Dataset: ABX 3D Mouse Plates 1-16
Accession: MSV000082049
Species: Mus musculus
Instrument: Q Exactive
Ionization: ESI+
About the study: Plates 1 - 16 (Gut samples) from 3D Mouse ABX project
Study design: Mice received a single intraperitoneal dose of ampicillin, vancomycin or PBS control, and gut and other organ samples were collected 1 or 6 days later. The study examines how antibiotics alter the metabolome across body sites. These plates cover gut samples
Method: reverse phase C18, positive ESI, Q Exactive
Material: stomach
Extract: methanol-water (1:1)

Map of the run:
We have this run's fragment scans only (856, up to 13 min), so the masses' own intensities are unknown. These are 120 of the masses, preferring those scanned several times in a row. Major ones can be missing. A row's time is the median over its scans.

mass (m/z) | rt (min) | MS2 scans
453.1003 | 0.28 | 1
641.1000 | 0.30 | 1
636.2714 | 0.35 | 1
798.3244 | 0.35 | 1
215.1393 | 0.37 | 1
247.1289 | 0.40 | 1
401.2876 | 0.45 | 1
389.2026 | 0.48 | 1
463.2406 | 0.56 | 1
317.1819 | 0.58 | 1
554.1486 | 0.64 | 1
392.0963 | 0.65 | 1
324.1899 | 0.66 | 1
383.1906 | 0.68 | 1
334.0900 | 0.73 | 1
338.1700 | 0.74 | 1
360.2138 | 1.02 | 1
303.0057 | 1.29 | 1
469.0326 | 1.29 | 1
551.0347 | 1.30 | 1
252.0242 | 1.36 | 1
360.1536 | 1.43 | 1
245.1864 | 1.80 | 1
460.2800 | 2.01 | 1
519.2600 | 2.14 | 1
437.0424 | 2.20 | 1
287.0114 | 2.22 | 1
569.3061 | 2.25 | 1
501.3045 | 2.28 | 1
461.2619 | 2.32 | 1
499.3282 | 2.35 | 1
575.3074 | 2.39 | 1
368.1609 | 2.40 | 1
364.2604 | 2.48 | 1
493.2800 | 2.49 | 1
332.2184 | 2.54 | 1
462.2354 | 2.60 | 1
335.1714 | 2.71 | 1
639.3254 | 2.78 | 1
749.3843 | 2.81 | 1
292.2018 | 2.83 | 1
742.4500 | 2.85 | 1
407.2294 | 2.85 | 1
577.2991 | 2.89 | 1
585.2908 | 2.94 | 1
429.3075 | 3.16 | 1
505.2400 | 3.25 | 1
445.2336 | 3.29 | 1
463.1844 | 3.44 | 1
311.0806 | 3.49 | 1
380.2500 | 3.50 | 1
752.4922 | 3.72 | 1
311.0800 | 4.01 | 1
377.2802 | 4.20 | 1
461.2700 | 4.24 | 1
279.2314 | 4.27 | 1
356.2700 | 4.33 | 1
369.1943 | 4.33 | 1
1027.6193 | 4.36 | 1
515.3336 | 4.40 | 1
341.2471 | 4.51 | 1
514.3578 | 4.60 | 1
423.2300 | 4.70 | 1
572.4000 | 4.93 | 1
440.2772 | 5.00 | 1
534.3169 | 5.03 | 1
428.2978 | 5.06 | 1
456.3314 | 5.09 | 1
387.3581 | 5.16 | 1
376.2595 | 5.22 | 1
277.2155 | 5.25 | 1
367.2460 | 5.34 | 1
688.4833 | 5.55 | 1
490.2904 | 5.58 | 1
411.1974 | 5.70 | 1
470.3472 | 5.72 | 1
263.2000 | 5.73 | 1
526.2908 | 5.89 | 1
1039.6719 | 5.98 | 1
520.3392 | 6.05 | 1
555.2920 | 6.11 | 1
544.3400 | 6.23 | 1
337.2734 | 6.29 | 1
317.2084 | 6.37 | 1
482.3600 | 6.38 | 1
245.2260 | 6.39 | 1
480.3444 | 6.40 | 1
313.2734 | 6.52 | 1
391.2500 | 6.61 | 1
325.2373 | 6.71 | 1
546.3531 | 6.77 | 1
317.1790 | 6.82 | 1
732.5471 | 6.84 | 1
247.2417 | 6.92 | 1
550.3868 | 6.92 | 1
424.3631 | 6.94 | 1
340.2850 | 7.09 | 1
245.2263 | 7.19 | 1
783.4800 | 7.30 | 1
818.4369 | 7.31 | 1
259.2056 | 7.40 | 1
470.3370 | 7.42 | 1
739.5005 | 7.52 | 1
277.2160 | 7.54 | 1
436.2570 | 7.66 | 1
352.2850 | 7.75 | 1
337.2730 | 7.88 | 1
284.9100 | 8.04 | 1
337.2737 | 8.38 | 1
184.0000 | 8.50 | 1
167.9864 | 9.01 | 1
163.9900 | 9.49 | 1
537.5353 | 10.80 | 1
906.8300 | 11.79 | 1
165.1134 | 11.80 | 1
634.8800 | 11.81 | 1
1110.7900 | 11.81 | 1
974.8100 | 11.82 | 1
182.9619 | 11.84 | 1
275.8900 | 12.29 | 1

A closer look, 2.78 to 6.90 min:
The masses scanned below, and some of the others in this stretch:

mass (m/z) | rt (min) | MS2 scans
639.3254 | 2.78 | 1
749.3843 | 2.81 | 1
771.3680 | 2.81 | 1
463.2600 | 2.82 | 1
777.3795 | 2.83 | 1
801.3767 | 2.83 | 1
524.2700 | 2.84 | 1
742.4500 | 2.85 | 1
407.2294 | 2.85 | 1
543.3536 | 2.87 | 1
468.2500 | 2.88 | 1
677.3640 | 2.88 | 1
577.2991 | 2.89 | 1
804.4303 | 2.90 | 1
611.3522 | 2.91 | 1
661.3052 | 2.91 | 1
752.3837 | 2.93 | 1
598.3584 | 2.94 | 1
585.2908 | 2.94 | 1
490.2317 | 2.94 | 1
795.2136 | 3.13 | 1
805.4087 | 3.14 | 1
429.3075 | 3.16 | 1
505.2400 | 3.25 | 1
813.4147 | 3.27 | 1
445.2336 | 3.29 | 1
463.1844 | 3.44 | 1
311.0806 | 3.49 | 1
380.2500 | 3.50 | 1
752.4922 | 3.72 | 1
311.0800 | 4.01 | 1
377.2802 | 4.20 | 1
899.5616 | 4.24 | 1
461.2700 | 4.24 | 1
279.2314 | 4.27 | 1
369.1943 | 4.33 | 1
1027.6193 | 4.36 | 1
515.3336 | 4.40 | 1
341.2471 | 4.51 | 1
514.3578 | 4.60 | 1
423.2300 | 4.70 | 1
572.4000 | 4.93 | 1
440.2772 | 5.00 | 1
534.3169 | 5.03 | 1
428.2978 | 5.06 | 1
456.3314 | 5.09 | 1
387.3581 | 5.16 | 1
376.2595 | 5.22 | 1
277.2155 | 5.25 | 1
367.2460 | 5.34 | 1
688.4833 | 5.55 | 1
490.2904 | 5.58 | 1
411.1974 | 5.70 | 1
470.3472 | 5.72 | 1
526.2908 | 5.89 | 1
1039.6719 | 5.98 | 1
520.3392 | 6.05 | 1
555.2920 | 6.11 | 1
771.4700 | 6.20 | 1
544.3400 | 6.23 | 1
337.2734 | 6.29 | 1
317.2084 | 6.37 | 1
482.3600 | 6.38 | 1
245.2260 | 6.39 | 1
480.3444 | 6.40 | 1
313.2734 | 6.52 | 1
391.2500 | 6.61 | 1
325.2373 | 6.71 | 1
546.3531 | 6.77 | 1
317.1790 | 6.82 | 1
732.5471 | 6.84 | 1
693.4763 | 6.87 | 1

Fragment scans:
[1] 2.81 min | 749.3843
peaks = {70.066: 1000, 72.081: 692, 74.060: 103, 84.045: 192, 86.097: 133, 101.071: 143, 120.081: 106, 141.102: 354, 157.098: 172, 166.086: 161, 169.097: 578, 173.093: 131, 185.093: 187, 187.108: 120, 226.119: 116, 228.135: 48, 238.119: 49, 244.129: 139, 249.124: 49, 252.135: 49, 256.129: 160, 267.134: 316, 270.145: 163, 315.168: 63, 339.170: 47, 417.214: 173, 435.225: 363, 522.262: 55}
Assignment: C34H53N8O11+; most likely C34H52N8O11 as [M+H]+. No structure assigned. (p = 0.89). Likely class: Polypeptides.
Fragment ions:
m/z 70.066 C4H8N+
m/z 72.081 C4H10N+
m/z 74.060 C3H8NO+
m/z 84.045 C4H6NO+
m/z 86.097 C5H12N+
m/z 101.071 C4H9N2O+
m/z 120.081 C8H10N+
m/z 141.102 C7H13N2O+
m/z 157.098 C7H13N2O2+
m/z 166.086 C9H12NO2+
m/z 169.097 C8H13N2O2+
m/z 173.093 C7H13N2O3+
m/z 185.093 C8H13N2O3+
m/z 187.108 C8H15N2O3+
m/z 226.119 C10H16N3O3+
m/z 228.135 C10H18N3O3+
m/z 238.119 C11H16N3O3+
m/z 244.129 C10H18N3O4+
m/z 249.124 C13H17N2O3+
m/z 252.135 C12H18N3O3+
m/z 256.129 C11H18N3O4+
m/z 522.262 C29H36N3O6+

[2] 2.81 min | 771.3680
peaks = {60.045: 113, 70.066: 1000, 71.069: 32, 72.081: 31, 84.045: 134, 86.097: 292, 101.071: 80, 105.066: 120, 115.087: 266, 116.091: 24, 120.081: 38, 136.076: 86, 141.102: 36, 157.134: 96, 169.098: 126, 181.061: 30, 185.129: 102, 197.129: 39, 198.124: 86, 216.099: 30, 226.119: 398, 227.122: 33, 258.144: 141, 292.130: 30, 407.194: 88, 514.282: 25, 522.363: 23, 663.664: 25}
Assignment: Elutes with scan 1, and together they fit one molecule, C34H52N8O11, as [M+H]+ there and [M+Na]+ here. That would make the ion C34H52N8NaO11+.
Fragment ions:
m/z 60.045 C2H6NO+
m/z 70.066 C4H8N+
m/z 84.045 C4H6NO+
m/z 86.097 C5H12N+
m/z 101.071 C4H9N2O+
m/z 105.066 C3H9N2O2+
m/z 115.087 C5H11N2O+
m/z 136.076 C8H10NO+
m/z 157.134 C8H17N2O+
m/z 169.098 C8H13N2O2+
m/z 185.129 C9H17N2O2+
m/z 198.124 C9H16N3O2+
m/z 226.119 C10H16N3O3+

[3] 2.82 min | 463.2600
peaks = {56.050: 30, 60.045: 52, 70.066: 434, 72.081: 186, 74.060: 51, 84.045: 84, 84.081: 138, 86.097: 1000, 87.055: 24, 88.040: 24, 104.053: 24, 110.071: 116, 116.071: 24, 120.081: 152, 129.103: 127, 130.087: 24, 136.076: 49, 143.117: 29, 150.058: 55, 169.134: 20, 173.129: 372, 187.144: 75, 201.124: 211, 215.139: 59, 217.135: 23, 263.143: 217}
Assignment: C20H39N4O6S+; most likely C20H38N4O6S as [M+H]+. No structure assigned. (p = 0.79).
Fragment ions:
m/z 60.045 C2H6NO+
m/z 70.066 C4H8N+
m/z 72.081 C4H10N+
m/z 74.060 C3H8NO+
m/z 84.045 C4H6NO+
m/z 84.081 C5H10N+
m/z 86.097 C5H12N+
m/z 110.071 C5H8N3+
m/z 120.081 C8H10N+
m/z 129.103 C6H13N2O+
m/z 136.076 C8H10NO+
m/z 150.058 C5H12NO2S+
m/z 173.129 C8H17N2O2+
m/z 187.144 C9H19N2O2+
m/z 201.124 C9H17N2O3+
m/z 215.139 C10H19N2O3+
m/z 263.143 C11H23N2O3S+

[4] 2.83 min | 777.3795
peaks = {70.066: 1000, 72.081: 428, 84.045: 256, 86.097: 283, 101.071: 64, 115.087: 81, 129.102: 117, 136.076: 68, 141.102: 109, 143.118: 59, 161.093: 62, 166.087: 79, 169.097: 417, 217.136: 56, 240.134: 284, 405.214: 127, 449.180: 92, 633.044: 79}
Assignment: Fragments with one fitting formula: 161.093 C6H13N2O3+, 143.118 C7H15N2O+, 141.102 C7H13N2O+, 136.076 C8H10NO+, 129.102 C6H13N2O+, 115.087 C5H11N2O+, 101.071 C4H9N2O+, 86.097 C5H12N+, 84.045 C4H6NO+, 72.081 C4H10N+, 70.066 C4H8N+. Often a marker: 86.097 (leucine or isoleucine immonium), 84.045 (glutamate or glutamine fragment), 70.066 (proline immonium); isomers are possible.

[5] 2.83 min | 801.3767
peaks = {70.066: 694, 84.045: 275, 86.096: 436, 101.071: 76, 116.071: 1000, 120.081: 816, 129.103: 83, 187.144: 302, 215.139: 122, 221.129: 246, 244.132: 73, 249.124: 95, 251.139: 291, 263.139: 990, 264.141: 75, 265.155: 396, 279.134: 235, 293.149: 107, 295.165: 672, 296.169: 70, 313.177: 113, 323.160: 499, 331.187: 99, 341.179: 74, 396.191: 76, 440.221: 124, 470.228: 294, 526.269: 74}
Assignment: Best ion formula, uncertain: C35H54N8NaO12+. Another ion of the same compound would help confirm this. (p = 0.71).
Fragment ions:
m/z 70.066 C4H8N+
m/z 84.045 C4H6NO+
m/z 86.096 C5H12N+
m/z 101.071 C4H9N2O+
m/z 116.071 C5H10NO2+
m/z 120.081 C8H10N+
m/z 129.103 C6H13N2O+
m/z 187.144 C9H19N2O2+
m/z 215.139 C10H19N2O3+
m/z 221.129 C12H17N2O2+
m/z 251.139 C13H19N2O3+
m/z 263.139 C14H19N2O3+
m/z 265.155 C14H21N2O3+

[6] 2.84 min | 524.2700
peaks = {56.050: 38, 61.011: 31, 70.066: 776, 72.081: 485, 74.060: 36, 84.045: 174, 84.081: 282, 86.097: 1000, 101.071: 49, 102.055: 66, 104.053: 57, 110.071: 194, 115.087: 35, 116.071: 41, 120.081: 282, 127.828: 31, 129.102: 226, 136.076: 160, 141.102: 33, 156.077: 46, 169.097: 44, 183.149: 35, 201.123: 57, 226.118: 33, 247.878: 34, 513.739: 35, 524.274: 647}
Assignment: Fragments with one fitting formula: 136.076 C8H10NO+, 129.102 C6H13N2O+, 120.081 C8H10N+, 110.071 C5H8N3+, 102.055 C4H8NO2+, 86.097 C5H12N+, 84.081 C5H10N+, 84.045 C4H6NO+, 72.081 C4H10N+, 70.066 C4H8N+. Often a marker: 136.076 (tyrosine immonium), 120.081 (phenylalanine immonium), 110.071 (histidine immonium); isomers are possible.

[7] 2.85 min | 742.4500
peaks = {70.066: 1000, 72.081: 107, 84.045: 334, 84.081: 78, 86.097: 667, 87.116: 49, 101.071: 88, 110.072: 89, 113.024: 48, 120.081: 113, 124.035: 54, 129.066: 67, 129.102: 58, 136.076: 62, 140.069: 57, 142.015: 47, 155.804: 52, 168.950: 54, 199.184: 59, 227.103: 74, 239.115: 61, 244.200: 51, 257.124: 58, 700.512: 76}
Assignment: Best ion formula, uncertain: C38H60N7O8+. (p = 0.78).
Fragment ions:
m/z 70.066 C4H8N+
m/z 72.081 C4H10N+
m/z 84.045 C4H6NO+
m/z 84.081 C5H10N+
m/z 86.097 C5H12N+
m/z 101.071 C4H9N2O+
m/z 110.072 C5H8N3+
m/z 113.024 C5H5O3+
m/z 120.081 C8H10N+
m/z 129.066 C5H9N2O2+
m/z 129.102 C6H13N2O+
m/z 136.076 C8H10NO+
m/z 227.103 C10H15N2O4+

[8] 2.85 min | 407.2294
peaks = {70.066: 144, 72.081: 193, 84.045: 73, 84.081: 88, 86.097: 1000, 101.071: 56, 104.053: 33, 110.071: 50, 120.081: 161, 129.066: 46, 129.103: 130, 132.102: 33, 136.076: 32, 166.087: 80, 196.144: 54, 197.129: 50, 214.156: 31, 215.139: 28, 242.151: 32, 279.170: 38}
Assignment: C20H31N4O5+; most likely C20H30N4O5 as [M+H]+. No structure assigned. (p = 0.92). Likely class: Polypeptides.
Fragment ions:
m/z 70.066 C4H8N+
m/z 72.081 C4H10N+
m/z 84.045 C4H6NO+
m/z 84.081 C5H10N+
m/z 86.097 C5H12N+
m/z 101.071 C4H9N2O+
m/z 110.071 C5H8N3+
m/z 120.081 C8H10N+
m/z 129.066 C5H9N2O2+
m/z 129.103 C6H13N2O+
m/z 166.087 C9H12NO2+
m/z 196.144 C10H18N3O+
m/z 197.129 C10H17N2O2+
Ranked candidates for C20H30N4O5 [M+H]+:
Gln-Ile-Phe, CCC(C)C(NC(=O)C(N)CCC(N)=O)C(=O)NC(Cc1ccccc1)C(=O)O: 8%
Leu-Gln-Phe, CC(C)CC(N)C(=O)NC(CCC(N)=O)C(=O)NC(Cc1ccccc1)C(=O)O: 5%
Ile-Gln-Phe, CCC(C)C(N)C(=O)NC(CCC(N)=O)C(=O)NC(Cc1ccccc1)C(=O)O: 4%
something else: 83%

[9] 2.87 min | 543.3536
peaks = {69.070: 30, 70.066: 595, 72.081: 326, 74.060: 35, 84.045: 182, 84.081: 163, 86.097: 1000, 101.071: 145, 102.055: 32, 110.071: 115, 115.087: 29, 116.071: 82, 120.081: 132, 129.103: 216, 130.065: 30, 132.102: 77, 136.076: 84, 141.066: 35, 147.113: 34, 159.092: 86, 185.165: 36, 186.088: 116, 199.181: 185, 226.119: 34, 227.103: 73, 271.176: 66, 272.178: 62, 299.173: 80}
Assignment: Fragments with one fitting formula: 159.092 C10H11N2+, 136.076 C8H10NO+, 132.102 C6H14NO2+, 129.103 C6H13N2O+, 120.081 C8H10N+, 116.071 C5H10NO2+, 110.071 C5H8N3+, 101.071 C4H9N2O+, 86.097 C5H12N+, 84.081 C5H10N+, 84.045 C4H6NO+, 72.081 C4H10N+, 70.066 C4H8N+. Often a marker: 86.097 (leucine or isoleucine immonium), 84.081 (lysine or pipecolate immonium), 84.045 (glutamate or glutamine fragment); isomers are possible. Candidate ion formulas, none certain: C30H47N4O5+ 0.14.

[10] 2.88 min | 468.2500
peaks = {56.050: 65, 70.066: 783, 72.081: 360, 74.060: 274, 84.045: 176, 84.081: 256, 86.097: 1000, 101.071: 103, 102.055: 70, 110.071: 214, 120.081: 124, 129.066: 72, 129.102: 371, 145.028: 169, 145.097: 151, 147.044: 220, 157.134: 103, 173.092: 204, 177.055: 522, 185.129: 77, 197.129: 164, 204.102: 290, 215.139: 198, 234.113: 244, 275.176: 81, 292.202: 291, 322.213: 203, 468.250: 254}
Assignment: Tentatively COc1cc(C=CC(=O)N(CCCCN)CCCNC(=O)C=Cc2ccc(O)cc2)ccc1O or a related isomer (C26H33N3O5, [M+H]+). (p = 0.52). Likely class: Cinnamic acids and derivatives.
Fragment ions:
m/z 56.050 C3H6N+
m/z 70.066 C4H8N+
m/z 72.081 C4H10N+
m/z 74.060 C3H8NO+
m/z 84.045 C4H6NO+
m/z 84.081 C5H10N+
m/z 86.097 C5H12N+
m/z 101.071 C4H9N2O+
m/z 102.055 C4H8NO2+
m/z 110.071 C5H8N3+
m/z 120.081 C8H10N+
m/z 129.066 C5H9N2O2+
m/z 129.102 C6H13N2O+
m/z 145.028 C9H5O2+
m/z 145.097 C6H13N2O2+
m/z 147.044 C9H7O2+
m/z 157.134 C8H17N2O+
m/z 173.092 C7H13N2O3+
m/z 177.055 C10H9O3+
m/z 185.129 C9H17N2O2+
m/z 197.129 C10H17N2O2+
m/z 204.102 C12H14NO2+
m/z 215.139 C10H19N2O3+
m/z 234.113 C13H16NO3+
m/z 275.176 C16H23N2O2+
m/z 292.202 C16H26N3O2+
m/z 322.213 C17H28N3O3+
m/z 468.250 precursor
Ranked candidates for C26H33N3O5 [M+H]+:
COc1cc(C=CC(=O)N(CCCCN)CCCNC(=O)C=Cc2ccc(O)cc2)ccc1O: 8%
COc1cc(C=CC(=O)NCCCCNCCCNC(=O)C=Cc2ccc(O)cc2)ccc1O: 7%
COc1cc(C=CC(=O)NCCCN(CCCCN)C(=O)C=Cc2ccc(O)cc2)ccc1O: 6%
COc1cc(C=CC(=O)NCCCNCCCCNC(=O)C=Cc2ccc(O)cc2)ccc1O: 6%
something else: 73%

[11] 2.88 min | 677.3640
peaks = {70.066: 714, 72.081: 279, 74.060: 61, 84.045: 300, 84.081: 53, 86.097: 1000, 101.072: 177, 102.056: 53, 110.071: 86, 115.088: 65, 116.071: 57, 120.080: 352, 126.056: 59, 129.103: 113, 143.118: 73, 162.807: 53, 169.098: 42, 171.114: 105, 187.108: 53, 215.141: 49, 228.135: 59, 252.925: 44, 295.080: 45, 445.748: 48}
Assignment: Fragments with one fitting formula: 143.118 C7H15N2O+, 129.103 C6H13N2O+, 126.056 C6H8NO2+, 120.080 C8H10N+, 116.071 C5H10NO2+, 115.088 C5H11N2O+, 102.056 C4H8NO2+, 101.072 C4H9N2O+, 86.097 C5H12N+, 84.081 C5H10N+, 84.045 C4H6NO+, 74.060 C3H8NO+, 72.081 C4H10N+, 70.066 C4H8N+. Often a marker: 120.080 (phenylalanine immonium), 86.097 (leucine or isoleucine immonium), 84.045 (glutamate or glutamine fragment); isomers are possible. Candidate ion formulas, none certain: C35H53N2O11+ 0.11.

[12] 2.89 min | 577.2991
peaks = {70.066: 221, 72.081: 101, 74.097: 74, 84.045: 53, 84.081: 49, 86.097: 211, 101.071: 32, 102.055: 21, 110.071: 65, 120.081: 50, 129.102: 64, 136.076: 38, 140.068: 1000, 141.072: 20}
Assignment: Best ion formula, uncertain: C27H41N6O8+. Another ion of the same compound would help confirm this.

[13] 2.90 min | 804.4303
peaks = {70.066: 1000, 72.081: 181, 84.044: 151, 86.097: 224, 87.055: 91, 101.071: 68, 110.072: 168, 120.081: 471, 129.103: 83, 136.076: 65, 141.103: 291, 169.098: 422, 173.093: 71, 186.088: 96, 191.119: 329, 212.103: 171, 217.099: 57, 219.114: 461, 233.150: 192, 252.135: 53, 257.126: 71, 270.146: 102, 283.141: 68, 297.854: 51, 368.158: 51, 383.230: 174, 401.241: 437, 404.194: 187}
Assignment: Fragments with one fitting formula: 141.103 C7H13N2O+, 129.103 C6H13N2O+, 120.081 C8H10N+, 101.071 C4H9N2O+, 87.055 C3H7N2O+, 86.097 C5H12N+, 84.044 C4H6NO+, 72.081 C4H10N+, 70.066 C4H8N+. Often a marker: 120.081 (phenylalanine immonium), 86.097 (leucine or isoleucine immonium), 84.044 (glutamate or glutamine fragment); isomers are possible.

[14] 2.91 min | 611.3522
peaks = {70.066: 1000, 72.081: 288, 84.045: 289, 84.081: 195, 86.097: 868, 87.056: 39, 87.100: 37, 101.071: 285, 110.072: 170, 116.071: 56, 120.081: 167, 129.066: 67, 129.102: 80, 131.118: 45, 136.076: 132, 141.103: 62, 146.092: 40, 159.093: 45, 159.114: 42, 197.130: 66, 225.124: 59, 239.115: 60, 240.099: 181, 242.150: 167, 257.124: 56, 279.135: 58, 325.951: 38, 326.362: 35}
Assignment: Best ion formula, uncertain: C27H47N8O8+. Another ion of the same compound would help confirm this. (p = 0.84).
Fragment ions:
m/z 70.066 C4H8N+
m/z 72.081 C4H10N+
m/z 84.045 C4H6NO+
m/z 84.081 C5H10N+
m/z 86.097 C5H12N+
m/z 101.071 C4H9N2O+
m/z 110.072 C5H8N3+
m/z 116.071 C5H10NO2+
m/z 120.081 C8H10N+
m/z 129.066 C5H9N2O2+
m/z 129.102 C6H13N2O+
m/z 131.118 C6H15N2O+
m/z 136.076 C8H10NO+
m/z 141.103 C7H13N2O+
m/z 197.130 C10H17N2O2+
m/z 225.124 C11H17N2O3+
m/z 242.150 C11H20N3O3+

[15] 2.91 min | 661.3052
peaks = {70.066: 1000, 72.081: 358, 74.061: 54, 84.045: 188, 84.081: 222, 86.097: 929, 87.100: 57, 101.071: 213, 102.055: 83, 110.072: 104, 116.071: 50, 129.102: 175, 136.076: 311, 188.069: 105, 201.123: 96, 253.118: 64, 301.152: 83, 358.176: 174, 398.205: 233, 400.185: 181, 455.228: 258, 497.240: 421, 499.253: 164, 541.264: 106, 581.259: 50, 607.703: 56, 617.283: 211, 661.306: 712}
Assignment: C30H46N4NaO11+; most likely C30H46N4O11 as [M+Na]+. No structure assigned. (p = 0.90).
Fragment ions:
m/z 70.066 C4H8N+
m/z 72.081 C4H10N+
m/z 74.061 C3H8NO+
m/z 84.045 C4H6NO+
m/z 84.081 C5H10N+
m/z 86.097 C5H12N+
m/z 101.071 C4H9N2O+
m/z 102.055 C4H8NO2+
m/z 110.072 C5H8N3+
m/z 116.071 C5H10NO2+
m/z 129.102 C6H13N2O+
m/z 136.076 C8H10NO+
m/z 188.069 C9H11NNaO2+
m/z 201.123 C9H17N2O3+
m/z 253.118 C12H17N2O4+
m/z 398.205 C20H29N3NaO4+
m/z 499.253 C24H36N4NaO6+
m/z 661.306 precursor
Ranked candidates for C30H46N4O11 [M+Na]+:
CC(C)CC(NC(=O)C(NCC(=O)C(O)C(O)C(O)CO)C(C)O)C(=O)NC(Cc1ccccc1)C(=O)N1CCCC1C(=O)O (in silico): 9%
CC(C)CC(NC(=O)C1CCCN1C(=O)C(NCC(=O)C(O)C(O)C(O)CO)C(C)O)C(=O)NC(Cc1ccccc1)C(=O)O (in silico): 7%
something else: 84%

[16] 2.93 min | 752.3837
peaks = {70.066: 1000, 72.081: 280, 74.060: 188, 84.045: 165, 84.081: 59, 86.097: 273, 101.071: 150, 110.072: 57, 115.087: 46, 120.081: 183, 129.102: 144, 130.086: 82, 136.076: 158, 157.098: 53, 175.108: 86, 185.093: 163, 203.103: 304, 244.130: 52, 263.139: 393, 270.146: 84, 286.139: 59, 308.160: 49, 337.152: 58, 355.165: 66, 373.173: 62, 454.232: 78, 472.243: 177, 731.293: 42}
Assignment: Fragments with one fitting formula: 157.098 C7H13N2O2+, 136.076 C8H10NO+, 130.086 C6H12NO2+, 120.081 C8H10N+, 101.071 C4H9N2O+, 86.097 C5H12N+, 84.081 C5H10N+, 84.045 C4H6NO+, 74.060 C3H8NO+, 72.081 C4H10N+, 70.066 C4H8N+. Often a marker: 136.076 (tyrosine immonium), 120.081 (phenylalanine immonium), 86.097 (leucine or isoleucine immonium); isomers are possible.

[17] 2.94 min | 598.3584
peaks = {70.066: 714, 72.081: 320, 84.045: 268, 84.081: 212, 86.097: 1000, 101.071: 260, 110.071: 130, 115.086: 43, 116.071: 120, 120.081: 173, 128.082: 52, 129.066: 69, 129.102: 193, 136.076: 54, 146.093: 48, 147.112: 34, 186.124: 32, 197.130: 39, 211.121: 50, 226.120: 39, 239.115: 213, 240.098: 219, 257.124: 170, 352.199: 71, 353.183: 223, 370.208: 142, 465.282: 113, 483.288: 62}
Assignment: C27H48N7O8+; most likely C27H47N7O8 as [M+H]+. No structure assigned. (p = 0.78). Likely class: Polypeptides.
Fragment ions:
m/z 70.066 C4H8N+
m/z 72.081 C4H10N+
m/z 84.045 C4H6NO+
m/z 84.081 C5H10N+
m/z 86.097 C5H12N+
m/z 101.071 C4H9N2O+
m/z 110.071 C5H8N3+
m/z 115.086 C5H11N2O+
m/z 116.071 C5H10NO2+
m/z 120.081 C8H10N+
m/z 128.082 C5H10N3O+
m/z 129.066 C5H9N2O2+
m/z 129.102 C6H13N2O+
m/z 136.076 C8H10NO+
m/z 146.093 C5H12N3O2+
m/z 239.115 C10H15N4O3+
m/z 353.183 C16H25N4O5+
m/z 370.208 C16H28N5O5+
m/z 465.282 C22H37N6O5+

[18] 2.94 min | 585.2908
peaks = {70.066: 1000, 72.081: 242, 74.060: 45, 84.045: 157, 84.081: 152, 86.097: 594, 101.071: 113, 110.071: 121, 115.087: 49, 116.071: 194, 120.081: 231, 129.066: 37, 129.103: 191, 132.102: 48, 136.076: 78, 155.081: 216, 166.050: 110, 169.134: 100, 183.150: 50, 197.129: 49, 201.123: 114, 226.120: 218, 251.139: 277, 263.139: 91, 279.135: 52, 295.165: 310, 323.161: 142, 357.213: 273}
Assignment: Fragments with one fitting formula: 169.134 C9H17N2O+, 136.076 C8H10NO+, 129.103 C6H13N2O+, 120.081 C8H10N+, 116.071 C5H10NO2+, 101.071 C4H9N2O+, 86.097 C5H12N+, 84.081 C5H10N+, 84.045 C4H6NO+, 72.081 C4H10N+, 70.066 C4H8N+. Often a marker: 120.081 (phenylalanine immonium), 86.097 (leucine or isoleucine immonium), 84.081 (lysine or pipecolate immonium); isomers are possible.

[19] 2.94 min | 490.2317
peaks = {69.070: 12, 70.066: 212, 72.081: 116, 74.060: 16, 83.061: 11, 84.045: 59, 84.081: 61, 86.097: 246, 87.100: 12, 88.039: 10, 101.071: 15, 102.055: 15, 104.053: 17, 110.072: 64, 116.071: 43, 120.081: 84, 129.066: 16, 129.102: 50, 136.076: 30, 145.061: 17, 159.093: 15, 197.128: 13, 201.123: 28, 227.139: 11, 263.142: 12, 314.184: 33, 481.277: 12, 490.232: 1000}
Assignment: Comes out with scan 10, and together they fit one molecule, C26H33N3O5, as [M+H]+ there and [M+Na]+ here. Tentatively COc1cc(C=CC(=O)N(CCCCN)CCCNC(=O)C=Cc2ccc(O)cc2)ccc1O or a related isomer (C26H33N3O5, [M+Na]+). Another ion of the same compound would help confirm this. (p = 0.51).
Fragment ions:
m/z 69.070 C5H9+
m/z 70.066 C4H8N+
m/z 72.081 C4H10N+
m/z 74.060 C3H8NO+
m/z 83.061 C4H7N2+
m/z 84.045 C4H6NO+
m/z 84.081 C5H10N+
m/z 86.097 C5H12N+
m/z 101.071 C4H9N2O+
m/z 102.055 C4H8NO2+
m/z 110.072 C5H8N3+
m/z 116.071 C5H10NO2+
m/z 120.081 C8H10N+
m/z 129.066 C5H9N2O2+
m/z 129.102 C6H13N2O+
m/z 136.076 C8H10NO+
m/z 145.061 C5H9N2O3+
m/z 197.128 C10H17N2O2+
m/z 201.123 C9H17N2O3+
m/z 227.139 C11H19N2O3+
m/z 263.142 C17H20NaO+
m/z 314.184 C16H25N3NaO2+
m/z 490.232 precursor

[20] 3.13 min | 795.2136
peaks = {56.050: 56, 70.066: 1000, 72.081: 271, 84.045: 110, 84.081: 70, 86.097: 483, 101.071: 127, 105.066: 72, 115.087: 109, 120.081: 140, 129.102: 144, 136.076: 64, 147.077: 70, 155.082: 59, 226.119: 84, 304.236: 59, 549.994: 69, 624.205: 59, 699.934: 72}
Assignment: Fragments with one fitting formula: 155.082 C7H11N2O2+, 147.077 C5H11N2O3+, 136.076 C8H10NO+, 129.102 C6H13N2O+, 120.081 C8H10N+, 115.087 C5H11N2O+, 105.066 C3H9N2O2+, 101.071 C4H9N2O+, 86.097 C5H12N+, 84.081 C5H10N+, 84.045 C4H6NO+, 72.081 C4H10N+, 70.066 C4H8N+, 56.050 C3H6N+. Often a marker: 86.097 (leucine or isoleucine immonium), 70.066 (proline immonium); isomers are possible.

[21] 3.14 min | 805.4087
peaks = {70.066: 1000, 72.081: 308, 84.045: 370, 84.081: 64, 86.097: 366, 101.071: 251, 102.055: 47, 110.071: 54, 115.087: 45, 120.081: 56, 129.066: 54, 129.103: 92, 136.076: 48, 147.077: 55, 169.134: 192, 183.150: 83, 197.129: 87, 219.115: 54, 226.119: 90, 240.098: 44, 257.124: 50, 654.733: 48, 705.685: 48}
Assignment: Fragments with one fitting formula: 169.134 C9H17N2O+, 129.103 C6H13N2O+, 129.066 C5H9N2O2+, 120.081 C8H10N+, 110.071 C5H8N3+, 101.071 C4H9N2O+, 86.097 C5H12N+, 84.081 C5H10N+, 84.045 C4H6NO+, 72.081 C4H10N+, 70.066 C4H8N+. Often a marker: 86.097 (leucine or isoleucine immonium), 84.045 (glutamate or glutamine fragment), 70.066 (proline immonium); isomers are possible.

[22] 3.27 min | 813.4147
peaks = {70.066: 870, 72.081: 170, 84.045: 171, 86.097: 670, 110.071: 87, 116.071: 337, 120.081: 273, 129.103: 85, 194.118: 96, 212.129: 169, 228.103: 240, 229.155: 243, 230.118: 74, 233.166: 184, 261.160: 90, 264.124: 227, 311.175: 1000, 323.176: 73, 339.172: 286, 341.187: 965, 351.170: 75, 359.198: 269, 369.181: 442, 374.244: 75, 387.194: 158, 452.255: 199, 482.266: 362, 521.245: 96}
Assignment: Best ion formula, uncertain: C37H58N8NaO11+. Another ion of the same compound would help confirm this. (p = 0.61).
Fragment ions:
m/z 70.066 C4H8N+
m/z 72.081 C4H10N+
m/z 84.045 C4H6NO+
m/z 86.097 C5H12N+
m/z 110.071 C5H8N3+
m/z 116.071 C5H10NO2+
m/z 120.081 C8H10N+
m/z 129.103 C6H13N2O+
m/z 194.118 C11H16NO2+
m/z 212.129 C11H18NO3+
m/z 228.103 C14H14NO2+
m/z 229.155 C11H21N2O3+
m/z 230.118 C14H16NO2+
m/z 233.166 C14H21N2O+
m/z 311.175 C19H23N2O2+

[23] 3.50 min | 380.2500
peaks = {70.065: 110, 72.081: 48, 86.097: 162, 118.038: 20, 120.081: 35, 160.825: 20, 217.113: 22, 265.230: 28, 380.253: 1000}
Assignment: Fragments with one fitting formula: 120.081 C8H10N+, 86.097 C5H12N+, 72.081 C4H10N+, 70.065 C4H8N+. Often a marker: 120.081 (phenylalanine immonium), 86.097 (leucine or isoleucine immonium), 70.065 (proline immonium); isomers are possible.

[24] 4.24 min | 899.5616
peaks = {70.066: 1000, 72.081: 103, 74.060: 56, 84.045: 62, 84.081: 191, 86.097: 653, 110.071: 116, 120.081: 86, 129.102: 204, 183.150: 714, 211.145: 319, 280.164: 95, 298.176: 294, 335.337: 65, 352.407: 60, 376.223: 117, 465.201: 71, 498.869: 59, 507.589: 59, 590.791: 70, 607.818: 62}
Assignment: Fragments with one fitting formula: 129.102 C6H13N2O+, 120.081 C8H10N+, 110.071 C5H8N3+, 86.097 C5H12N+, 84.081 C5H10N+, 84.045 C4H6NO+, 74.060 C3H8NO+, 72.081 C4H10N+, 70.066 C4H8N+. Often a marker: 86.097 (leucine or isoleucine immonium), 84.081 (lysine or pipecolate immonium), 70.066 (proline immonium); isomers are possible.

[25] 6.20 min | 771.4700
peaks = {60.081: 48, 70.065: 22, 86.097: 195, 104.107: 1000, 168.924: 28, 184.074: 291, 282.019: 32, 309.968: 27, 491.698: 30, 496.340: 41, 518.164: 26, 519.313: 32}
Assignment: Fragments with one fitting formula: 104.107 C5H14NO+, 86.097 C5H12N+. Often a marker: 104.107 (choline); isomers are possible.

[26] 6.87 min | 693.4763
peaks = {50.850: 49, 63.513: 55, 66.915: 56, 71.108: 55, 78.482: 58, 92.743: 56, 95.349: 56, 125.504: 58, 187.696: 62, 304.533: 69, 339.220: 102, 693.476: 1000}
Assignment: Best ion formula, uncertain: C34H70NaO12+. Another ion of the same compound would help confirm this.

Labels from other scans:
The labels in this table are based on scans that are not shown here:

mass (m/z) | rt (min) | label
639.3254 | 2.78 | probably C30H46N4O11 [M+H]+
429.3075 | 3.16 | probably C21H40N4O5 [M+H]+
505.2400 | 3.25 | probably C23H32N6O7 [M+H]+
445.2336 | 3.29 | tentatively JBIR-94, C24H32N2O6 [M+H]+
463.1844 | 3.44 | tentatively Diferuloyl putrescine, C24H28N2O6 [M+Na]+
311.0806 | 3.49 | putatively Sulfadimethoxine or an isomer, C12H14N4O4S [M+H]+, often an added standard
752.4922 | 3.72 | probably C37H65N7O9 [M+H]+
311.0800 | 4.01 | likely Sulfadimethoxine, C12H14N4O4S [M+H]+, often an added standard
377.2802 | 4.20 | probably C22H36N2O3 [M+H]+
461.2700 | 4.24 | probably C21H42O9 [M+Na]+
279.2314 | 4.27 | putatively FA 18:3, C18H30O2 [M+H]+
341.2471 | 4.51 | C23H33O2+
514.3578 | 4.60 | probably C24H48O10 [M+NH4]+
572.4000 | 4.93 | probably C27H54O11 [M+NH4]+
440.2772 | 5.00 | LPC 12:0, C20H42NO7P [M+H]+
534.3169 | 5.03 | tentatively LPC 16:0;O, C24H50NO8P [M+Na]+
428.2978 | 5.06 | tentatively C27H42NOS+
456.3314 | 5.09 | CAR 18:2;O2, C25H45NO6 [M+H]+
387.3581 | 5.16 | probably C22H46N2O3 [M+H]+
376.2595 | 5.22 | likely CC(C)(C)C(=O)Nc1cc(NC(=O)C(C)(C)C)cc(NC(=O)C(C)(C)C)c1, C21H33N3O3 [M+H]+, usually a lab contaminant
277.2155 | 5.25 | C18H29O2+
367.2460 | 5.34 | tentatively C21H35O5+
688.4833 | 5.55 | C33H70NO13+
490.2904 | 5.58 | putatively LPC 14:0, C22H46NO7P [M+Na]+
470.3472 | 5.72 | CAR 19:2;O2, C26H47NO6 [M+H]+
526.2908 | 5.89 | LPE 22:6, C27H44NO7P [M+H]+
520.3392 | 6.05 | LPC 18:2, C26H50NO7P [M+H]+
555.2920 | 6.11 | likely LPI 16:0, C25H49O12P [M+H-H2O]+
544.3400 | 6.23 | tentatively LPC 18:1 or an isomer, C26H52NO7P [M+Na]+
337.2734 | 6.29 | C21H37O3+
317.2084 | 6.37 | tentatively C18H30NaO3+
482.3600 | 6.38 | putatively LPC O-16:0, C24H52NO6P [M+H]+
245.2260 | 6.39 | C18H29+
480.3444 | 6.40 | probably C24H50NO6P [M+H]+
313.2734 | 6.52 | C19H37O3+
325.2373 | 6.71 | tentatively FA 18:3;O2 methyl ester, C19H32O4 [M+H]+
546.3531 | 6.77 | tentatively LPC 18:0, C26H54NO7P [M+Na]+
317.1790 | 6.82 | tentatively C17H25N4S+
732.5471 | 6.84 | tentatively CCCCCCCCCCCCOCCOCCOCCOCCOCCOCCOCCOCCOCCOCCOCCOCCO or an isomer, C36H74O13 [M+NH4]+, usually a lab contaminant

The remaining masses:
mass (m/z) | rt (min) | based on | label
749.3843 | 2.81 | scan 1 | probably C34H52N8O11 [M+H]+
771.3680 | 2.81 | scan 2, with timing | probably [M+Na]+ of the molecule that gives 749.3843 (C34H52N8O11)
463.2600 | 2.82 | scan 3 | probably C20H38N4O6S [M+H]+
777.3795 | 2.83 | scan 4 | not assigned
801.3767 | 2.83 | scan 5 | tentatively C35H54N8NaO12+
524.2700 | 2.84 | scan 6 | not assigned
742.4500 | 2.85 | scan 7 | tentatively C38H60N7O8+
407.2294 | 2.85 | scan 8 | probably C20H30N4O5 [M+H]+
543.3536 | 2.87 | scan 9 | not assigned
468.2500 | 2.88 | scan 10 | tentatively COc1cc(C=CC(=O)N(CCCCN)CCCNC(=O)C=Cc2ccc(O)cc2)ccc1O or an isomer, C26H33N3O5 [M+H]+
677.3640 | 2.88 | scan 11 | not assigned
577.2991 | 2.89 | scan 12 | tentatively C27H41N6O8+
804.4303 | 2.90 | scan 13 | not assigned
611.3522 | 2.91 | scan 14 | tentatively C27H47N8O8+
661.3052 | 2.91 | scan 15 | probably C30H46N4O11 [M+Na]+
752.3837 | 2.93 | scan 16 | not assigned
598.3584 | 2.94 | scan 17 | probably C27H47N7O8 [M+H]+
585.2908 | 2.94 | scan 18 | not assigned
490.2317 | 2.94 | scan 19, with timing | probably [M+Na]+ of the molecule that gives 468.2500 (C26H33N3O5)
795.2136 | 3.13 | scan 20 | not assigned
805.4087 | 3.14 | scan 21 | not assigned
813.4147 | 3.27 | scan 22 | tentatively C37H58N8NaO11+
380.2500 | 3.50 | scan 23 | not assigned
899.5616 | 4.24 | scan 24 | not assigned
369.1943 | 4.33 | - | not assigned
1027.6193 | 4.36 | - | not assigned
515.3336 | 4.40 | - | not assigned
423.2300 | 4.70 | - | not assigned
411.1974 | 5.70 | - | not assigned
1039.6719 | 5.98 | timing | probably [2M+H]+ of the molecule that gives 520.3392 (LPC 18:2)
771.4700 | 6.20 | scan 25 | not assigned
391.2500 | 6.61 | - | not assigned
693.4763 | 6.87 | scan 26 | tentatively C34H70NaO12+

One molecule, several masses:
- At 2.81 min, 2 masses probably come from one molecule, C34H52N8O11: 749.3843 [M+H]+ and 771.3680 [M+Na]+.
- At 2.88 min, 2 masses probably come from one molecule, tentatively COc1cc(C=CC(=O)N(CCCCN)CCCNC(=O)C=Cc2ccc(O)cc2)ccc1O or an isomer (C26H33N3O5): 468.2500 [M+H]+ and 490.2317 [M+Na]+.
- At 6.05 min, 2 masses probably come from one molecule, LPC 18:2 (C26H50NO7P): 520.3392 [M+H]+ and 1039.6719 [2M+H]+.